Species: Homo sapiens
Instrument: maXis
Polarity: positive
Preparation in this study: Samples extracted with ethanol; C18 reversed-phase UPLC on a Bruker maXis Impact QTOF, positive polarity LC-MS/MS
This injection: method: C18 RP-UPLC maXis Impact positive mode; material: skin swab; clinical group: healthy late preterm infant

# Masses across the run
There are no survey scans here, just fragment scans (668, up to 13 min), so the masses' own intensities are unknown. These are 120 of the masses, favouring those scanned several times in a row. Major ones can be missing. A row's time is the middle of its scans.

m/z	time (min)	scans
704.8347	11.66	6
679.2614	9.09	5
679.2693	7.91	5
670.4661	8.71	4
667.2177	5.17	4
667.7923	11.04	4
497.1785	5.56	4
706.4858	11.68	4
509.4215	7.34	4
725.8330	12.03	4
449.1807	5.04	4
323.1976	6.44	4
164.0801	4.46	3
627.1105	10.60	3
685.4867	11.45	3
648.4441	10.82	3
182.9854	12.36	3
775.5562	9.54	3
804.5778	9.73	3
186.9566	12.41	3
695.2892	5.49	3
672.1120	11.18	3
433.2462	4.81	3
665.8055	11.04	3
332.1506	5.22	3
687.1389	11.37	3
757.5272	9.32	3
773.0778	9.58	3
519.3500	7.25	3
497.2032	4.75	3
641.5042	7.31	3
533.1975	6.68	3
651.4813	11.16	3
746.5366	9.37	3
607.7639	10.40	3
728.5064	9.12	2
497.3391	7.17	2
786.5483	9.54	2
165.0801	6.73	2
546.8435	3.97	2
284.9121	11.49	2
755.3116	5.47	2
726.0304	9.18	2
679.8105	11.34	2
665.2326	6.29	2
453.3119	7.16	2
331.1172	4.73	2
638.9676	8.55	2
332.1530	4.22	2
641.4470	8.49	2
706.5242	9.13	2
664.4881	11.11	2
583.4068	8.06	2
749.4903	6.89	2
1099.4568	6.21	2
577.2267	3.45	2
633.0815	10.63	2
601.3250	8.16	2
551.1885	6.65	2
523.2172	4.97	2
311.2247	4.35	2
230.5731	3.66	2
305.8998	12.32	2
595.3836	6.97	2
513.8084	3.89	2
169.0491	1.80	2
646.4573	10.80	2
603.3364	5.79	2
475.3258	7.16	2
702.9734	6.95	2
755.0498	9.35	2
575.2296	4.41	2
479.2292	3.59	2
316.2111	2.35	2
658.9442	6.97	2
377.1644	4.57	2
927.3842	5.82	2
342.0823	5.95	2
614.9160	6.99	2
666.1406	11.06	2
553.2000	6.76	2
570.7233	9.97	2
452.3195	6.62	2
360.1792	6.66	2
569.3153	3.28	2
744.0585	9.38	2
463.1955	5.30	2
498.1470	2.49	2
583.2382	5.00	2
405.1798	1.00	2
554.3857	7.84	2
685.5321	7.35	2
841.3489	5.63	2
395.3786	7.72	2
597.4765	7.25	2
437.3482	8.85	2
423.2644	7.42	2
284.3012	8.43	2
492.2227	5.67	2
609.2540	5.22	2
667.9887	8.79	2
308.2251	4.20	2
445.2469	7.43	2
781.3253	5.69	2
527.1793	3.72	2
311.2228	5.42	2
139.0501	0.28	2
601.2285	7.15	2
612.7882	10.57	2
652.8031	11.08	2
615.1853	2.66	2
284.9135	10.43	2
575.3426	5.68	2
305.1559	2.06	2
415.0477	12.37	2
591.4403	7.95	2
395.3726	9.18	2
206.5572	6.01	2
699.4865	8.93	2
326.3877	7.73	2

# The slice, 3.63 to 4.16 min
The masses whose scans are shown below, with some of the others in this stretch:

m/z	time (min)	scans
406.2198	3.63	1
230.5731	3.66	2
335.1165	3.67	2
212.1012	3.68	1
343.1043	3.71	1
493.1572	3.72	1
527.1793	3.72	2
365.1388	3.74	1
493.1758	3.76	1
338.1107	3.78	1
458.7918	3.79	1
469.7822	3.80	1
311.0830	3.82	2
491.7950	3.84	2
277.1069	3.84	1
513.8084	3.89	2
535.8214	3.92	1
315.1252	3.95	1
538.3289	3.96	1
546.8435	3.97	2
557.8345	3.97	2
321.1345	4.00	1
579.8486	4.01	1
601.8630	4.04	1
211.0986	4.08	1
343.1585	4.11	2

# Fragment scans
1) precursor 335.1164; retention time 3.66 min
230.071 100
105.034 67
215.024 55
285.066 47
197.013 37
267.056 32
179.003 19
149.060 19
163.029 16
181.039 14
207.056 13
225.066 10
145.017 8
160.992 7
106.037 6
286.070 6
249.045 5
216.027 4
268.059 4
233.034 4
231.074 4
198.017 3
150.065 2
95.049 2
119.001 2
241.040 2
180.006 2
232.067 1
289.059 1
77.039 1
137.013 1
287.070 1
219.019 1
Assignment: Likely metal adduct ion. Estimated probability 0.66.

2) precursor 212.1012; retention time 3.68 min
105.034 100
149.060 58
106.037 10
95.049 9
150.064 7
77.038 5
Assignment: Tentatively 2-(2-Hydroxyethoxy)ethyl benzoate, O=C(OCCOCCO)c1ccccc1 (C11H14O4, [M+H]+). What was isolated is the M+1 isotope of that ion. Estimated probability 0.63.

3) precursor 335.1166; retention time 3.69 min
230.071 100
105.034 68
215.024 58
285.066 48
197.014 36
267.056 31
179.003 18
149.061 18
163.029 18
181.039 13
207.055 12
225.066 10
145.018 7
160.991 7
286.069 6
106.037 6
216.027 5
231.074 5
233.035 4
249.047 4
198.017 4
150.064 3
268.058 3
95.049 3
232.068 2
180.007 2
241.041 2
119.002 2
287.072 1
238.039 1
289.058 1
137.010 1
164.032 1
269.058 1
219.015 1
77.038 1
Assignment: Likely metal adduct ion. Estimated probability 0.66.

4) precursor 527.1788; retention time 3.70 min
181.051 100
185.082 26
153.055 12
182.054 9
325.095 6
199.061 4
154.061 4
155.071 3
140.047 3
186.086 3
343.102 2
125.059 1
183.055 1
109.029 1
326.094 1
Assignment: Tentatively COc1cc(C(=O)OCC2OC(Oc3cc(OC)c(OC)c(OC)c3)C(O)C(O)C2O)cc(OC)c1O or a related isomer (C24H30O13, [M+H]+). Estimated probability 0.53.
Peak assignments:
  153.055 C8H9O3+
  181.051 C9H9O4+
  185.082 C9H13O4+
  199.061 C9H11O5+
  325.095 C15H17O8+
Structure candidates for C24H30O13 [M+H]+, most likely first:
  0.12 COc1cc(C(=O)OCC2OC(Oc3cc(OC)c(OC)c(OC)c3)C(O)C(O)C2O)cc(OC)c1O
  0.04 COc1cc(OC)c(OC2OC(COC(=O)c3cc(OC)c(O)c(OC)c3)C(O)C(O)C2O)c(OC)c1 (in silico)
  0.84 none of these

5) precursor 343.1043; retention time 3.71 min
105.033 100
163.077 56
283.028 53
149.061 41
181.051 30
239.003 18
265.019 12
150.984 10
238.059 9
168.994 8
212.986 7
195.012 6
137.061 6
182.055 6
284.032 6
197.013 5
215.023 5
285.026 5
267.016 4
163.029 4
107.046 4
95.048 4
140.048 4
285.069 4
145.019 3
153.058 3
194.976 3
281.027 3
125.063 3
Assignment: Tentatively COc1cc(C(=O)OCC2OC(O)C(O)C(O)C2O)cc(OC)c1O or a related isomer (C15H20O10, [M+H-H2O]+). A better scan would help confirm this. Estimated probability 0.50.
Peak assignments:
  105.033 C7H5O+
  137.061 C8H9O2+
  149.061 C9H9O2+ loss of C6H10O7
  163.077 C10H11O2+ loss of C5H8O7
  181.051 C9H9O4+ loss of C6H10O5
  195.012 C5H7O8+ loss of C10H12O
  285.026 C11H9O9+ loss of C4H10

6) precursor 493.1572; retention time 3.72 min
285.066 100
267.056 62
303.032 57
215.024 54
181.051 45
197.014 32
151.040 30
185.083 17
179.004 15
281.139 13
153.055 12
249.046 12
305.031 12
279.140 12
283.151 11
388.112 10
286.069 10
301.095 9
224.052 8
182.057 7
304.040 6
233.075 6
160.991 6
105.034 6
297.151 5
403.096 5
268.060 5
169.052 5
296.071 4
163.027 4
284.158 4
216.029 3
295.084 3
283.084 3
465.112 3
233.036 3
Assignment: Formula candidates: C21H25N4O10+, score 0.08.

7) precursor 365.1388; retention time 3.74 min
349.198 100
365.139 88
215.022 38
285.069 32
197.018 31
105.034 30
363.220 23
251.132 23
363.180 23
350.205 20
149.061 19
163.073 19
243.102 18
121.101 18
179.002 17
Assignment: Tentative composition C20H22NaO5+. A better scan would help confirm this.

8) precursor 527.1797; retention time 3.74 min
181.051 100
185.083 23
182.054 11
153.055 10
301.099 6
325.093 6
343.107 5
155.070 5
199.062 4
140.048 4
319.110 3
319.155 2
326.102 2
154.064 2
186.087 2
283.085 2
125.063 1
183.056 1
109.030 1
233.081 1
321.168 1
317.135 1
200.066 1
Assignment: Tentatively COc1cc(C(=O)OCC2OC(Oc3cc(OC)c(OC)c(OC)c3)C(O)C(O)C2O)cc(OC)c1O or a related isomer (C24H30O13, [M+H]+). Estimated probability 0.53.
Peak assignments:
  153.055 C8H9O3+
  155.070 C8H11O3+
  181.051 C9H9O4+
  185.083 C9H13O4+
  199.062 C9H11O5+
  325.093 C15H17O8+
  343.107 C15H19O9+ loss of C9H12O4
Structure candidates for C24H30O13 [M+H]+, most likely first:
  0.12 COc1cc(C(=O)OCC2OC(Oc3cc(OC)c(OC)c(OC)c3)C(O)C(O)C2O)cc(OC)c1O
  0.04 COc1cc(OC)c(OC2OC(COC(=O)c3cc(OC)c(O)c(OC)c3)C(O)C(O)C2O)c(OC)c1 (in silico)
  0.84 none of these

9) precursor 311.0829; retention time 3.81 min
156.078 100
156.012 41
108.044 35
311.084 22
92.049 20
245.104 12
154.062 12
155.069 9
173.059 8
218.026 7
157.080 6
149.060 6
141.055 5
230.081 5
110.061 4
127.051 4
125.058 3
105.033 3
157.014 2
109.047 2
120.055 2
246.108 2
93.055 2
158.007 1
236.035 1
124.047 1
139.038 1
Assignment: [M+H]+ of C12H14N4O4S, probably Sulfadimethoxine, COc1cc(NS(=O)(=O)c2ccc(N)cc2)nc(OC)n1. Estimated probability 0.79.
Peak assignments:
  92.049 C6H6N+
  108.044 C6H6NO+
  110.061 C6H8NO+
  141.055 C7H9O3+ loss of C5H6N4OS
  149.060 C9H9O2+ loss of C3H6N4O2S
  154.062 C6H8N3O2+ loss of C6H7NO2S
  156.012 C6H6NO2S+ loss of C6H9N3O2
  156.078 C6H10N3O2+ loss of C6H5NO2S
  245.104 C12H13N4O2+ loss of H2O2S
  311.084 C12H15N4O4S+ precursor
Structure candidates for C12H14N4O4S [M+H]+, most likely first:
  0.79 Sulfadimethoxine, COc1cc(NS(=O)(=O)c2ccc(N)cc2)nc(OC)n1
  0.09 sulphamoprine, COc1cc(OC)nc(NS(=O)(=O)c2ccc(N)cc2)n1
  0.05 Sulfadoxine, COc1ncnc(NS(=O)(=O)c2ccc(N)cc2)c1OC
  0.07 none of these

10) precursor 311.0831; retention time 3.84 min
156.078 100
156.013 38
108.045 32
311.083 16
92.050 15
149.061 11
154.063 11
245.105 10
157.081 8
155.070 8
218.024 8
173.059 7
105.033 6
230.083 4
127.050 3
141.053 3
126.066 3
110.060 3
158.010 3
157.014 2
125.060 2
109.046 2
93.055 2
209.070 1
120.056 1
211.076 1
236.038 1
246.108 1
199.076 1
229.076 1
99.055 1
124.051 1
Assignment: [M+H]+ of C12H14N4O4S, probably Sulfadimethoxine, COc1cc(NS(=O)(=O)c2ccc(N)cc2)nc(OC)n1. Estimated probability 0.78.
Peak assignments:
  92.050 C6H6N+
  105.033 C7H5O+
  108.045 C6H6NO+
  149.061 C9H9O2+ loss of C3H6N4O2S
  155.070 C8H11O3+ loss of C4H4N4OS
  156.013 C6H6NO2S+ loss of C6H9N3O2
  156.078 C6H10N3O2+ loss of C6H5NO2S
  218.024 C6H8N3O4S+ loss of C6H7N
  245.105 C12H13N4O2+ loss of H2O2S
  311.083 C12H15N4O4S+ precursor
Structure candidates for C12H14N4O4S [M+H]+, most likely first:
  0.78 Sulfadimethoxine, COc1cc(NS(=O)(=O)c2ccc(N)cc2)nc(OC)n1
  0.09 sulphamoprine, COc1cc(OC)nc(NS(=O)(=O)c2ccc(N)cc2)n1
  0.05 Sulfadoxine, COc1ncnc(NS(=O)(=O)c2ccc(N)cc2)c1OC
  0.08 none of these

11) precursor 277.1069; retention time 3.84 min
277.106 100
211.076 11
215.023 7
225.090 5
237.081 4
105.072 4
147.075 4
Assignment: Tentative composition C13H18NaO5+. A better scan would help confirm this.

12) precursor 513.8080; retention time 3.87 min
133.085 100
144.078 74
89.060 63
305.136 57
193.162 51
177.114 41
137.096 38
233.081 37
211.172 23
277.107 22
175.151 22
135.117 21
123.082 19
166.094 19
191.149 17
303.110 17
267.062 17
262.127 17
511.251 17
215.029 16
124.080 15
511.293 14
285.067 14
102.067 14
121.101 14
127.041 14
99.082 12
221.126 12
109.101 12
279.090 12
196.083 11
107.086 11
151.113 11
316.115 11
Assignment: Low-mass fragments fit 107.086 C8H11+, 89.060 C4H9O2+. Commonly read as 89.060 (polyethylene glycol unit), though other structures fit.

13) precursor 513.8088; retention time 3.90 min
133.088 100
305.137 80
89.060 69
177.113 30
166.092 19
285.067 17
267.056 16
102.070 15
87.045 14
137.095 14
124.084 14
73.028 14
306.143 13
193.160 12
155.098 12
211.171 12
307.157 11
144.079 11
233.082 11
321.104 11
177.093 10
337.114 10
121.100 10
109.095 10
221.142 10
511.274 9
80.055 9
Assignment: Low-mass fragments fit 89.060 C4H9O2+, 87.045 C4H7O2+, 73.028 C3H5O2+. Commonly read as 89.060 (polyethylene glycol unit), though other structures fit.

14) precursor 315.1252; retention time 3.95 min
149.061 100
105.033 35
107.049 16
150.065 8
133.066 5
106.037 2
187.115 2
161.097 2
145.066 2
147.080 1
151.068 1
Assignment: Likely Diethylene glycol dibenzoate, O=C(OCCOCCOC(=O)c1ccccc1)c1ccccc1 or a close isomer (C18H18O5, [M+H]+). Estimated probability 0.88.
Peak assignments:
  105.033 C7H5O+
  107.049 C7H7O+
  133.066 C9H9O+ loss of C9H10O4
  149.061 C9H9O2+ loss of C9H10O3
Structure candidates for C18H18O5 [M+H]+, most likely first:
  0.48 Diethylene glycol dibenzoate, O=C(OCCOCCOC(=O)c1ccccc1)c1ccccc1
  0.52 none of these

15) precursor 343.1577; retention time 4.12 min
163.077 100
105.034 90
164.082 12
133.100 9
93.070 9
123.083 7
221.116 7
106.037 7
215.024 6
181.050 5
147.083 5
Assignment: Tentatively Di(propylene glycol) dibenzoate, CC(COCC(C)OC(=O)c1ccccc1)OC(=O)c1ccccc1 (C20H22O5, [M+H]+). Estimated probability 0.60.
Peak assignments:
  93.070 C7H9+
  105.034 C7H5O+
  133.100 C10H13+
  163.077 C10H11O2+ loss of C10H12O3
  181.050 C9H9O4+ loss of C11H14O
  221.116 C13H17O3+ loss of C7H6O2
Structure candidates for C20H22O5 [M+H]+, most likely first:
  0.60 Di(propylene glycol) dibenzoate, CC(COCC(C)OC(=O)c1ccccc1)OC(=O)c1ccccc1
  0.11 2-(2-benzoyloxypropoxy)propyl benzoate, CC(COC(=O)c1ccccc1)OCC(C)OC(=O)c1ccccc1
  0.10 3-(3-benzoyloxypropoxy)propyl benzoate, O=C(OCCCOCCCOC(=O)c1ccccc1)c1ccccc1
  0.09 2-(1-benzoyloxypropan-2-yloxy)propyl benzoate, CC(COC(=O)c1ccccc1)OC(C)COC(=O)c1ccccc1
  0.10 none of these

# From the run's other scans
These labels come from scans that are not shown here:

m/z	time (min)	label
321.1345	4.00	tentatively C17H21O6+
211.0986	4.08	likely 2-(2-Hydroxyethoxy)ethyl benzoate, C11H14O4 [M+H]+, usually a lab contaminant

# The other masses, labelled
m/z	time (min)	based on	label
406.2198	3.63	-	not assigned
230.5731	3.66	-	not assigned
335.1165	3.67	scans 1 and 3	probably a metal adduct ion
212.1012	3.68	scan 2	perhaps an isotope peak of C11H15O4+
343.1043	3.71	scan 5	tentatively COc1cc(C(=O)OCC2OC(O)C(O)C(O)C2O)cc(OC)c1O or an isomer, C15H20O10 [M+H-H2O]+
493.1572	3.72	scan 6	not assigned
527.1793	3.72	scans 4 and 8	tentatively COc1cc(C(=O)OCC2OC(Oc3cc(OC)c(OC)c(OC)c3)C(O)C(O)C2O)cc(OC)c1O or an isomer, C24H30O13 [M+H]+
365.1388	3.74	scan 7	tentatively C20H22NaO5+
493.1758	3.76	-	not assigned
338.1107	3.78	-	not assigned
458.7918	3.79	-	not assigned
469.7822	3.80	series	likely a PEG-type polymer or detergent, in a series with steps of C2H4O
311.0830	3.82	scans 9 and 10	likely Sulfadimethoxine, C12H14N4O4S [M+H]+, often an added standard
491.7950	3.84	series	likely a PEG-type polymer or detergent, in a series with steps of C2H4O
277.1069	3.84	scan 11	tentatively C13H18NaO5+
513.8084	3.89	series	likely a PEG-type polymer or detergent, in a series with steps of C2H4O
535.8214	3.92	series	likely a PEG-type polymer or detergent, in a series with steps of C2H4O
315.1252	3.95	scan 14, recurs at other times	likely Diethylene glycol dibenzoate or an isomer, C18H18O5 [M+H]+, usually a lab contaminant (perhaps background, or a peak's tail)
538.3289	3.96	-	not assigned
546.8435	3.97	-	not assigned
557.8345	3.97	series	likely a PEG-type polymer or detergent, in a series with steps of C2H4O
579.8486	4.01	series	likely a PEG-type polymer or detergent, in a series with steps of C2H4O
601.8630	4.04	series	likely a PEG-type polymer or detergent, in a series with steps of C2H4O
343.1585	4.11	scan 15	tentatively Di(propylene glycol) dibenzoate, C20H22O5 [M+H]+, usually a lab contaminant